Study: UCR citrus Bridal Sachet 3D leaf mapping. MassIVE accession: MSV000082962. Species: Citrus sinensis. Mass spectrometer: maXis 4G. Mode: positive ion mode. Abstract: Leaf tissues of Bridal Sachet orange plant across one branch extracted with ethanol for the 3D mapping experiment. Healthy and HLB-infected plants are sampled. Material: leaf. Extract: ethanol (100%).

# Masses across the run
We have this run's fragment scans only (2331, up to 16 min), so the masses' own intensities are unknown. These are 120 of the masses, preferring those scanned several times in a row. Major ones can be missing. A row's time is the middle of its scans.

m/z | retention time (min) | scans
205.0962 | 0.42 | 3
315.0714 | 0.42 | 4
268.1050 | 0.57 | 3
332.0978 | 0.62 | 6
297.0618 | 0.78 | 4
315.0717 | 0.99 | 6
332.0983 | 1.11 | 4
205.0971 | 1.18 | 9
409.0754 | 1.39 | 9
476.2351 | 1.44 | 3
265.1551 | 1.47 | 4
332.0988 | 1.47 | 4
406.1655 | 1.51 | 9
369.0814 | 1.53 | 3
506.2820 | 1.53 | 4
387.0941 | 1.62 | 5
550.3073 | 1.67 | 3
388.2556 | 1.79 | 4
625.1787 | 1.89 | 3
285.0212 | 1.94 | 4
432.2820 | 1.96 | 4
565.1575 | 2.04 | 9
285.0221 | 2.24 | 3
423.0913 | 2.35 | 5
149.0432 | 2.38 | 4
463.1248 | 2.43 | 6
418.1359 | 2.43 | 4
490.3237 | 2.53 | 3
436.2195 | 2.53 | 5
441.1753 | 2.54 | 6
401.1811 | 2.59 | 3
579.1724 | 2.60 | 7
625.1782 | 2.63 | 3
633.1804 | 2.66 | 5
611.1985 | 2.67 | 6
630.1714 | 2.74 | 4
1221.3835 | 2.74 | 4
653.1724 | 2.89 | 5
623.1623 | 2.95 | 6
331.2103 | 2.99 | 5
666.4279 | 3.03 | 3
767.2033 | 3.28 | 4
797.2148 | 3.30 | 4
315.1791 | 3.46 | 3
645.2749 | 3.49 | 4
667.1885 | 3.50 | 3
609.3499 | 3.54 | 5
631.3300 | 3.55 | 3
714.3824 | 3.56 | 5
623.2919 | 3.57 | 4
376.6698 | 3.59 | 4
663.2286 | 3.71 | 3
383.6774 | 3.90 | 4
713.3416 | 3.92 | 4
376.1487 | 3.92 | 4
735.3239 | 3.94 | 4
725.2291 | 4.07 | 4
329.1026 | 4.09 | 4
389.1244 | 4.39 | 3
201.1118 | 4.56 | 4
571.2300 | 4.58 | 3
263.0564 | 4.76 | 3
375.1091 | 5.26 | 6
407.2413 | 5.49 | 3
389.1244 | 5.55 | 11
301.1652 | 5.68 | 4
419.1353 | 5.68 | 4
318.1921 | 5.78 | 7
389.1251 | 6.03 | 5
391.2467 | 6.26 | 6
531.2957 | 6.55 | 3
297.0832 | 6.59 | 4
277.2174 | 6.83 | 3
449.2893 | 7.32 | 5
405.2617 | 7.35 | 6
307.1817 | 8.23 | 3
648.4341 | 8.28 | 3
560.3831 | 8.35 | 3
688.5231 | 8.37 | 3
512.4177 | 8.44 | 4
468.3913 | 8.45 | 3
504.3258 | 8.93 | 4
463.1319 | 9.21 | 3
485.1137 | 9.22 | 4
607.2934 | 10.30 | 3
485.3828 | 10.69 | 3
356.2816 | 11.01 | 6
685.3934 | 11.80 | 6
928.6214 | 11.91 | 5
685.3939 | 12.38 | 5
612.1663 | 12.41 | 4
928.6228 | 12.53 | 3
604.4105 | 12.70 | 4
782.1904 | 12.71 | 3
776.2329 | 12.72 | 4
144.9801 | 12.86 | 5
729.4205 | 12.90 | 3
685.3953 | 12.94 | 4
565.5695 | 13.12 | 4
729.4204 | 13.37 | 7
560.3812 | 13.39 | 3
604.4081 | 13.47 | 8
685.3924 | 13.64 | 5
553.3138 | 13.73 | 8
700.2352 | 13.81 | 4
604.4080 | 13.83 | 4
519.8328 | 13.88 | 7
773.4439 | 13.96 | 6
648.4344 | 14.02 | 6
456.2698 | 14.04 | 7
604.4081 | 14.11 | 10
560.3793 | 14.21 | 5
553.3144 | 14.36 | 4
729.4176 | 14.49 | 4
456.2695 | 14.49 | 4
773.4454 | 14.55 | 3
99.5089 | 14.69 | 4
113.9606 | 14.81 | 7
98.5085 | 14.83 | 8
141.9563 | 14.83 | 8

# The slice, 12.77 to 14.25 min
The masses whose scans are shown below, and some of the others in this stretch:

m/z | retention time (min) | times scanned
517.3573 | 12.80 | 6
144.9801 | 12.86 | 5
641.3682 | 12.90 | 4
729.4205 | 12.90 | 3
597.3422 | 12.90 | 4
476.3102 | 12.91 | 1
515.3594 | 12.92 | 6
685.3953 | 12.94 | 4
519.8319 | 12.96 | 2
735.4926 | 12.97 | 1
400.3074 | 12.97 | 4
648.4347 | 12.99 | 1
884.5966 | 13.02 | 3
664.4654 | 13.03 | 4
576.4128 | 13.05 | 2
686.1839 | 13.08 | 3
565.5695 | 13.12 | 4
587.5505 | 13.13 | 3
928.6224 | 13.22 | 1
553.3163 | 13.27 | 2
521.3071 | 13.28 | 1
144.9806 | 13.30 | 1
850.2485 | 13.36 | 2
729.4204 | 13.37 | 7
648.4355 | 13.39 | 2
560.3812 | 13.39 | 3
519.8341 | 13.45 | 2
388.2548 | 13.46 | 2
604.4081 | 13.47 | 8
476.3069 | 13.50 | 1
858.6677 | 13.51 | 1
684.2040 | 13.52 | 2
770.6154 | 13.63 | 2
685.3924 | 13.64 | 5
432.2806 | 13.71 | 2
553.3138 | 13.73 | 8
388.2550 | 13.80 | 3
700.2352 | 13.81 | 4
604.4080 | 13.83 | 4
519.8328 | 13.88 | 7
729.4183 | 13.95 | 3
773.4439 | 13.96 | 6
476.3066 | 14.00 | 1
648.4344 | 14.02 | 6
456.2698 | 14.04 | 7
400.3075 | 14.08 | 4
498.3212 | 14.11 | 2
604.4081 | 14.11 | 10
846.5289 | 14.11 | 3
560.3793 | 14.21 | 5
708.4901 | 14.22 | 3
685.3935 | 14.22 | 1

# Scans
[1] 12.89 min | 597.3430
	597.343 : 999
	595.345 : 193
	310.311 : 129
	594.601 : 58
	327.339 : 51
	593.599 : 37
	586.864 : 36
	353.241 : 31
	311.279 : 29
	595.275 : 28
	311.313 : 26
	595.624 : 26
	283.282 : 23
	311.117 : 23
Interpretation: Ion formula probably C30H54KO9+. Another ion of the same compound would help confirm this.

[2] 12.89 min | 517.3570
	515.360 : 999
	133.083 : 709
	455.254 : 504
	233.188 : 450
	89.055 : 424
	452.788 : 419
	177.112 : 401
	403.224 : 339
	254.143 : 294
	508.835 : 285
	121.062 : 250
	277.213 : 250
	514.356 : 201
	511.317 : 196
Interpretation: Ion formula probably C31H49O6+. This scan alone may not settle the call. Some main peaks are unassigned, so the spectrum may be mixed.

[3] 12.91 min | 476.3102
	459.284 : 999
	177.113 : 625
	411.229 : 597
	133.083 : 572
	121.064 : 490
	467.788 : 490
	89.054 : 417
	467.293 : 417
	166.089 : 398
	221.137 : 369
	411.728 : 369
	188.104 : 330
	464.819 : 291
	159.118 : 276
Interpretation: Ion formula probably C20H46NO11+. This scan alone may not settle the call. Some main peaks are unassigned, so the spectrum may be mixed.

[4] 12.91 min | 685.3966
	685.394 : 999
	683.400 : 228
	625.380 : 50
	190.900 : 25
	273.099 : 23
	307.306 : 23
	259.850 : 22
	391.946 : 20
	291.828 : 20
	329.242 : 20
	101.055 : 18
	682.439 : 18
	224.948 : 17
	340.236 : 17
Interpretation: Ion formula C34H62KO11+; adduct and structure open. Another ion of the same compound would help confirm this.

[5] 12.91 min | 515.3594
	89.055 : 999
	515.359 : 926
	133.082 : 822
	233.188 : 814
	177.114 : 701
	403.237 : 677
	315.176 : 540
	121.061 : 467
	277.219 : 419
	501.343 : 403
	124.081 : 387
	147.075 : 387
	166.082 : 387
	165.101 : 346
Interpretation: Ion formula probably C28H51O8+. This scan alone may not settle the call. Some main peaks are unassigned, so the spectrum may be mixed.

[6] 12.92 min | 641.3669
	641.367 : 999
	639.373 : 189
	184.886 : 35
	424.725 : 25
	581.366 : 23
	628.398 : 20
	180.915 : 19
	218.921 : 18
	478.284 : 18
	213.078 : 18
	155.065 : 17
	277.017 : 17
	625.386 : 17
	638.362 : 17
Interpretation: Ion formula C32H58KO10+; adduct and structure open. Another ion of the same compound would help confirm this.

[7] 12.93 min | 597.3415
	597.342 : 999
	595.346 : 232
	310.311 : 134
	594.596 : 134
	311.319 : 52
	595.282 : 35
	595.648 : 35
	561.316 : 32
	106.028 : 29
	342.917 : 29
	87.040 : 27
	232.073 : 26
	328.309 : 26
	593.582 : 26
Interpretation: Ion formula C30H54KO9+; adduct and structure open. Another ion of the same compound would help confirm this.

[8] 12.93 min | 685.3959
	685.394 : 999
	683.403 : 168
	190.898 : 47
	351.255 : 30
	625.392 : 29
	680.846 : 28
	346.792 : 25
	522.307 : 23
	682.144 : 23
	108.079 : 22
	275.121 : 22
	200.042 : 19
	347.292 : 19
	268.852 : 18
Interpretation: Ion formula C34H62KO11+; adduct and structure open. Another ion of the same compound would help confirm this.

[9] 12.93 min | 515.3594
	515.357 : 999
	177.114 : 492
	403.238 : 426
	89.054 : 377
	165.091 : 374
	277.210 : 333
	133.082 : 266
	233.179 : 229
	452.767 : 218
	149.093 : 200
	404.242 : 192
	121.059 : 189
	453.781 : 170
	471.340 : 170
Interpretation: Ion formula probably C28H51O8+. This scan alone may not settle the call. Some main peaks are unassigned, so the spectrum may be mixed.

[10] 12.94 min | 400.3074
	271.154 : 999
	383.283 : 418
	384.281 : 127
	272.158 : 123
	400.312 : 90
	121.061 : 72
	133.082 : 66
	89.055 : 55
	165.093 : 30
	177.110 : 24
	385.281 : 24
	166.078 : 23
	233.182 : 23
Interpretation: [M+NH4]+ of C22H38O5; best candidate, uncertain: Triton X-45(n=4), CC(C)(C)CC(C)(C)c1ccc(OCCOCCOCCOCCO)cc1. Likely class: Benzene and substituted derivatives. This scan alone may not settle the call.
Annotated peaks: 271.154: C14H23O5+
Chance of each structure for C22H38O5 [M+NH4]+: Triton X-45(n=4), CC(C)(C)CC(C)(C)c1ccc(OCCOCCOCCOCCO)cc1, p=52%; none of these, p=48%

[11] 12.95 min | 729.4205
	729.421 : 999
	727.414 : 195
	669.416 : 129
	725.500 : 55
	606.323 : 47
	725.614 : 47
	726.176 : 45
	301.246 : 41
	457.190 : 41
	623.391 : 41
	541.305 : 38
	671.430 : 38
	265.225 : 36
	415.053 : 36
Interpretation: Ion formula probably C39H62NaO11+. This scan alone may not settle the call.

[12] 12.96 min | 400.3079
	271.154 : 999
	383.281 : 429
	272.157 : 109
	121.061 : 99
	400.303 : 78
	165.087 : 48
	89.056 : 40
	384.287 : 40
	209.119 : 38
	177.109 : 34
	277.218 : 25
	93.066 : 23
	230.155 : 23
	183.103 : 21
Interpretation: [M+NH4]+ of C22H38O5; best candidate, uncertain: Triton X-45(n=4), CC(C)(C)CC(C)(C)c1ccc(OCCOCCOCCOCCO)cc1. Likely class: Benzene and substituted derivatives. This scan alone may not settle the call.
Annotated peaks: 271.154: C14H23O5+; 383.281: C22H39O5+ loss of NH3; 400.303: precursor
Chance of each structure for C22H38O5 [M+NH4]+: Triton X-45(n=4), CC(C)(C)CC(C)(C)c1ccc(OCCOCCOCCOCCO)cc1, p=52%; none of these, p=48%

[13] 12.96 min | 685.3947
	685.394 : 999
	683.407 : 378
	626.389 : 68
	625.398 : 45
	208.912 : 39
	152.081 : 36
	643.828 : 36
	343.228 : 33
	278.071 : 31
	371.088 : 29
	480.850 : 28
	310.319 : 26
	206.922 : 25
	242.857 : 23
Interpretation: Ion formula C34H62KO11+; adduct and structure open. Another ion of the same compound would help confirm this.

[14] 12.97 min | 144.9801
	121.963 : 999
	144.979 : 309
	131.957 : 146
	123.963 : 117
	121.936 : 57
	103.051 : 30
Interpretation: Likely inorganic or metal-containing ion. This scan alone may not settle the call.

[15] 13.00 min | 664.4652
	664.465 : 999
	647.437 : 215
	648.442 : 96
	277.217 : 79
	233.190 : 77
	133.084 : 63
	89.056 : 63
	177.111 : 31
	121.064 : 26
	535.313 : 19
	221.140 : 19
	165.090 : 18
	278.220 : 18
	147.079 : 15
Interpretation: [M+NH4]+ of C34H62O11; best candidate, uncertain: Oxtoxynol-10, CC(C)(C)CC(C)(C)c1ccc(OCCOCCOCCOCCOCCOCCOCCOCCOCCOCCO)cc1. Likely class: Benzene and substituted derivatives.
Annotated peaks: 121.064: C8H9O+; 133.084: C6H13O3+; 147.079: C10H11O+; 165.090: C10H13O2+; 177.111: C8H17O4+; 233.190: C16H25O+; 277.217: C18H29O2+; 535.313: C26H47O11+; 647.437: C34H63O11+ loss of NH3; 664.465: precursor
Chance of each structure for C34H62O11 [M+NH4]+: Oxtoxynol-10, CC(C)(C)CC(C)(C)c1ccc(OCCOCCOCCOCCOCCOCCOCCOCCOCCOCCO)cc1, p=61%; CCCCCCCCc1ccc(OCCOCCOCCOCCOCCOCCOCCOCCOCCOCCO)cc1, p=10%; CCCCCC(C)(C)c1ccc(OCCOCCOCCOCCOCCOCCOCCOCCOCCOCCO)cc1, p=4%; none of these, p=25%

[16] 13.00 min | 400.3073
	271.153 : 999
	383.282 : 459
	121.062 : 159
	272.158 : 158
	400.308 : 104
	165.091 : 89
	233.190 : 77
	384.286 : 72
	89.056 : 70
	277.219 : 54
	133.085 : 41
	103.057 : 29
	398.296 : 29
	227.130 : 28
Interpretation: [M+NH4]+ of C22H38O5; best candidate, uncertain: Triton X-45(n=4), CC(C)(C)CC(C)(C)c1ccc(OCCOCCOCCOCCO)cc1. Likely class: Benzene and substituted derivatives. This scan alone may not settle the call.
Annotated peaks: 165.091: C10H13O2+; 271.153: C14H23O5+; 400.308: precursor
Chance of each structure for C22H38O5 [M+NH4]+: Triton X-45(n=4), CC(C)(C)CC(C)(C)c1ccc(OCCOCCOCCOCCO)cc1, p=65%; none of these, p=35%

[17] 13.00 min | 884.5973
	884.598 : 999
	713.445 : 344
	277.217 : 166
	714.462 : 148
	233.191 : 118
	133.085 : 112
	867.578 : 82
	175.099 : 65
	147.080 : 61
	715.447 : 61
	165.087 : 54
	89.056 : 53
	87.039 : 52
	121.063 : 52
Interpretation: Unassigned.

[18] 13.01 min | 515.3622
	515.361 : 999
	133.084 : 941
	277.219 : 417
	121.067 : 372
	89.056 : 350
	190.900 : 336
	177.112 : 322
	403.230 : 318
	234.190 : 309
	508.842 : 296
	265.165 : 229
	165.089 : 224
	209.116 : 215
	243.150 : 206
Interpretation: Ion formula probably C28H51O8+. This scan alone may not settle the call. Some main peaks are unassigned, so the spectrum may be mixed.

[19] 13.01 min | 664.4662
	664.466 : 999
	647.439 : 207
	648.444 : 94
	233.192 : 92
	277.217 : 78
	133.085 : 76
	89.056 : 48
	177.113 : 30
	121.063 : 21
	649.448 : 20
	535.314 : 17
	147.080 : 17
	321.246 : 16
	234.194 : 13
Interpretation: [M+NH4]+ of C34H62O11; best candidate, uncertain: Oxtoxynol-10, CC(C)(C)CC(C)(C)c1ccc(OCCOCCOCCOCCOCCOCCOCCOCCOCCOCCO)cc1. Likely class: Benzene and substituted derivatives.
Annotated peaks: 121.063: C8H9O+; 133.085: C6H13O3+; 147.080: C10H11O+; 177.113: C8H17O4+; 277.217: C18H29O2+; 535.314: C26H47O11+; 647.439: C34H63O11+ loss of NH3; 664.466: precursor
Chance of each structure for C34H62O11 [M+NH4]+: Oxtoxynol-10, CC(C)(C)CC(C)(C)c1ccc(OCCOCCOCCOCCOCCOCCOCCOCCOCCOCCO)cc1, p=61%; CCCCCCCCc1ccc(OCCOCCOCCOCCOCCOCCOCCOCCOCCOCCO)cc1, p=10%; CCCCCC(C)(C)c1ccc(OCCOCCOCCOCCOCCOCCOCCOCCOCCOCCO)cc1, p=4%; none of these, p=25%

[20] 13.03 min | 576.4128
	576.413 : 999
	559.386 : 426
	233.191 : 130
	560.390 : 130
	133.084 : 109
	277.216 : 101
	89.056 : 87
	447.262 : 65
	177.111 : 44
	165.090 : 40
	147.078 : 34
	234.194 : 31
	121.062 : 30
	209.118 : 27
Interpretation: [M+NH4]+ of C30H54O9, probably Anapoe-X-114, CC(C)(C)CC(C)(C)c1ccc(OCCOCCOCCOCCOCCOCCOCCOCCO)cc1. Likely class: Benzene and substituted derivatives.
Annotated peaks: 147.078: C10H11O+; 165.090: C10H13O2+; 177.111: C8H17O4+ (piece *CCOCCOCCOCCO); 209.118: C12H17O3+; 233.191: C16H25O+ (piece *CCOc1ccc(C(C)(C)CC(C)(C)C)cc1); 277.216: C18H29O2+ (piece *CCOCCOc1ccc(C(C)(C)CC(C)(C)C)cc1); 447.262: C22H39O9+ (piece *c1ccc(OCCOCCOCCOCCOCCOCCOCCOCCO)cc1); 559.386: C30H55O9+ loss of NH3; 576.413: precursor
Chance of each structure for C30H54O9 [M+NH4]+: Anapoe-X-114, CC(C)(C)CC(C)(C)c1ccc(OCCOCCOCCOCCOCCOCCOCCOCCO)cc1, p=75%; CCCCCCCCc1ccc(OCCOCCOCCOCCOCCOCCOCCOCCO)cc1, p=4%; none of these, p=21%

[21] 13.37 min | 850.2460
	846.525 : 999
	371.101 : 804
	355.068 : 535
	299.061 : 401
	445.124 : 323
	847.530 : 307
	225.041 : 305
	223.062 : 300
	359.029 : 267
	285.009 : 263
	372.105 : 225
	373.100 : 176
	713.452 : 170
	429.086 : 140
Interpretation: Likely siloxane background ion. This scan alone may not settle the call.

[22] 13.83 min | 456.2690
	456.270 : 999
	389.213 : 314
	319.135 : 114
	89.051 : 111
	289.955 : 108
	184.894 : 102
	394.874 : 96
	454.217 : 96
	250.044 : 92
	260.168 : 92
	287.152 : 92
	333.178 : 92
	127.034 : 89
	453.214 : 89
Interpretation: No confident match or formula.

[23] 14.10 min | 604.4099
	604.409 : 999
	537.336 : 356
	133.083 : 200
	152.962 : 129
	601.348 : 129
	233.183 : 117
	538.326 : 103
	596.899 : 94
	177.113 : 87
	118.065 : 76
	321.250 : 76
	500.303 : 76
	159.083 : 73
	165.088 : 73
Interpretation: By mass alone: 118.065 C8H8N+.

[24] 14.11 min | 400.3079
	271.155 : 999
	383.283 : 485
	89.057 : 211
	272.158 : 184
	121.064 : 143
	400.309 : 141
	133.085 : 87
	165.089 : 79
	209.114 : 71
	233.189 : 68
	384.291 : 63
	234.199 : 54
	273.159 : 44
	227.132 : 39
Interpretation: Ion formula C22H42NO5+; adduct and structure open. This scan alone may not settle the call.
Annotated peaks: 121.064: C8H9O+; 165.089: C10H13O2+; 271.155: C14H23O5+

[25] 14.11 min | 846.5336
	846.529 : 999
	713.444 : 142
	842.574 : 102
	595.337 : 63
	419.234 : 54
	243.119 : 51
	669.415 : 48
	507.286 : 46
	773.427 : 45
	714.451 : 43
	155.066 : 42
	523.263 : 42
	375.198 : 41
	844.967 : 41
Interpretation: Ion formula C36H80NO20+; adduct and structure open. Another ion of the same compound would help confirm this.

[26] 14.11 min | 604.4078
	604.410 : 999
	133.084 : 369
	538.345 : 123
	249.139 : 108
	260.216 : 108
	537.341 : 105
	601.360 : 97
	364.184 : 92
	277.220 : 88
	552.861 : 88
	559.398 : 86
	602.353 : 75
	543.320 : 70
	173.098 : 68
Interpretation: Ion formula probably C28H62NO10S+. The call may need more than this one scan.

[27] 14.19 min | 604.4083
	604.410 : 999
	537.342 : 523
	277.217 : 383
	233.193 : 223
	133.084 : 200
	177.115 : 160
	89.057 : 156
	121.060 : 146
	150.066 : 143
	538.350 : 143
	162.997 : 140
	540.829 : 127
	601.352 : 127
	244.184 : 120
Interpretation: Ion formula probably C28H62NO10S+. The call may need more than this one scan.
Annotated peaks: 133.084: C6H13O3+; 233.193: C13H29OS+; 537.342: C27H53O8S+; 604.410: precursor

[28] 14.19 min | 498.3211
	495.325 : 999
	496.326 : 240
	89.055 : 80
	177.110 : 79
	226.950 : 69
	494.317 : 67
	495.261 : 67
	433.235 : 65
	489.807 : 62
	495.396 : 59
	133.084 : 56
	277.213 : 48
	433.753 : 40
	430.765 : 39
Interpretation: Ion formula probably C23H49NO8P+. The call may need more than this one scan. Some main peaks are unassigned, so the spectrum may be mixed.

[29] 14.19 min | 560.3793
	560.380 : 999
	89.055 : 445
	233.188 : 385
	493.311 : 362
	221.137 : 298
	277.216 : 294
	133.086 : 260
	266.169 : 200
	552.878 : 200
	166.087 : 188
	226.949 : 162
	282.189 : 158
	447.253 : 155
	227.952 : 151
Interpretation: Ion formula probably C29H54NO9+. The call may need more than this one scan.

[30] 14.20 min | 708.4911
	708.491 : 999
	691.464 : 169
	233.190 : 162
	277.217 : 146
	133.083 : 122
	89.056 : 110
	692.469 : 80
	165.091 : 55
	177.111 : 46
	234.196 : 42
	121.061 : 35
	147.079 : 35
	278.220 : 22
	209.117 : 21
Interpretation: [M+NH4]+ of C36H66O12; best candidate, uncertain: Octoxynol-11, CC(C)(C)CC(C)(C)c1ccc(OCCOCCOCCOCCOCCOCCOCCOCCOCCOCCOCCO)cc1.
Annotated peaks: 147.079: C10H11O+; 165.091: C10H13O2+; 177.111: C8H17O4+; 209.117: C12H17O3+; 233.190: C16H25O+; 277.217: C18H29O2+; 691.464: C36H67O12+ loss of NH3; 708.491: precursor
Chance of each structure for C36H66O12 [M+NH4]+: Octoxynol-11, CC(C)(C)CC(C)(C)c1ccc(OCCOCCOCCOCCOCCOCCOCCOCCOCCOCCOCCO)cc1, p=51%; CCCCCCCCc1ccc(OCCOCCOCCOCCOCCOCCOCCOCCOCCOCCOCCO)cc1, p=11%; none of these, p=38%

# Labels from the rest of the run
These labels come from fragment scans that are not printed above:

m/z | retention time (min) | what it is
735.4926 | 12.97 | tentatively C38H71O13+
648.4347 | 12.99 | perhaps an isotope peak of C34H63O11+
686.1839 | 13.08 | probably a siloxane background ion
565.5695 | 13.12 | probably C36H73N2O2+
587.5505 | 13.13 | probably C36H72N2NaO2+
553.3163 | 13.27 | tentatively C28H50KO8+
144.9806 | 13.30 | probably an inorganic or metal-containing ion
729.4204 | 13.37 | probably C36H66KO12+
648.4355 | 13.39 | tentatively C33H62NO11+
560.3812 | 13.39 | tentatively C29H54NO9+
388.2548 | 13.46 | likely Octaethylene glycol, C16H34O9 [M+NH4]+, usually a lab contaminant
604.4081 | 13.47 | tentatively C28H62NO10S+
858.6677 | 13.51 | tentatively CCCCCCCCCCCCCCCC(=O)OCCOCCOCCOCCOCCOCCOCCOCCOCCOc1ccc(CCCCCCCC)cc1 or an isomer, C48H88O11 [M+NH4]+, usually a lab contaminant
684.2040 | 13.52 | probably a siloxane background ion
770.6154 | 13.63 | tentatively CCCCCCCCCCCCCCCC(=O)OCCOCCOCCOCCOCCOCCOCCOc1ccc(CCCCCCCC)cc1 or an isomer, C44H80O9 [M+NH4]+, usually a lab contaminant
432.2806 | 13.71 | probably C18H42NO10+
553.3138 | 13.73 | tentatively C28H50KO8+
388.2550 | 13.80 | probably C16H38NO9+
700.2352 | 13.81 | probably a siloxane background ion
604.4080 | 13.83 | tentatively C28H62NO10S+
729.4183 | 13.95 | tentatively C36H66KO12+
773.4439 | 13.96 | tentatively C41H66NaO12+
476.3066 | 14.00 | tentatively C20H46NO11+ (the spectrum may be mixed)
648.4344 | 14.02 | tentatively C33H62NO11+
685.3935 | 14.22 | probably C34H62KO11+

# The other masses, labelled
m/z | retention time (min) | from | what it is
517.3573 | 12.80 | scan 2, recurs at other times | tentatively C31H49O6+ (the spectrum may be mixed) (perhaps background, or a peak's tail)
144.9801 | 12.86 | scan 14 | probably an inorganic or metal-containing ion
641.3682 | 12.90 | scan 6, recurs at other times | probably C32H58KO10+ (perhaps background, or a peak's tail)
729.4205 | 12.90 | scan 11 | tentatively C39H62NaO11+
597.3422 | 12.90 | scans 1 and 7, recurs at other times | tentatively C30H54KO9+ (perhaps background, or a peak's tail)
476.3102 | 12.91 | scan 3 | tentatively C20H46NO11+ (the spectrum may be mixed)
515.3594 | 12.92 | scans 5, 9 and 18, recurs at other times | tentatively C28H51O8+ (the spectrum may be mixed) (perhaps background, or a peak's tail)
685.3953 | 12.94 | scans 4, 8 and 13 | probably C34H62KO11+
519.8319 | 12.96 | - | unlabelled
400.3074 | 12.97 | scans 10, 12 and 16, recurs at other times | tentatively Triton X-45(n=4), C22H38O5 [M+NH4]+, usually a lab contaminant (perhaps background, or a peak's tail)
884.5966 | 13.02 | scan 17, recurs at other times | unlabelled (perhaps background, or a peak's tail)
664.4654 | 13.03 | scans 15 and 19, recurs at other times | tentatively Oxtoxynol-10, C34H62O11 [M+NH4]+, usually a lab contaminant (perhaps background, or a peak's tail)
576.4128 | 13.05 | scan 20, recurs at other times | likely Anapoe-X-114, C30H54O9 [M+NH4]+, usually a lab contaminant (perhaps background, or a peak's tail)
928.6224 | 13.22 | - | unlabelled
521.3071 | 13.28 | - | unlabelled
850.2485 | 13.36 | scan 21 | probably a siloxane background ion
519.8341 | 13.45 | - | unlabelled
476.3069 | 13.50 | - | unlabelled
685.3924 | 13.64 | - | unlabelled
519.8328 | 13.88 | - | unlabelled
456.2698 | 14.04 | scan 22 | unlabelled
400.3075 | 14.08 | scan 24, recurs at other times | probably C22H42NO5+ (perhaps background, or a peak's tail)
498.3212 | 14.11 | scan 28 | tentatively C23H49NO8P+ (the spectrum may be mixed)
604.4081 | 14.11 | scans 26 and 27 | tentatively C28H62NO10S+
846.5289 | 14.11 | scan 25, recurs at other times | probably C36H80NO20+ (perhaps background, or a peak's tail)
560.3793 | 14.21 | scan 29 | tentatively C29H54NO9+
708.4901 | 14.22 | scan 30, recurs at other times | tentatively Octoxynol-11, C36H66O12 [M+NH4]+, usually a lab contaminant (perhaps background, or a peak's tail)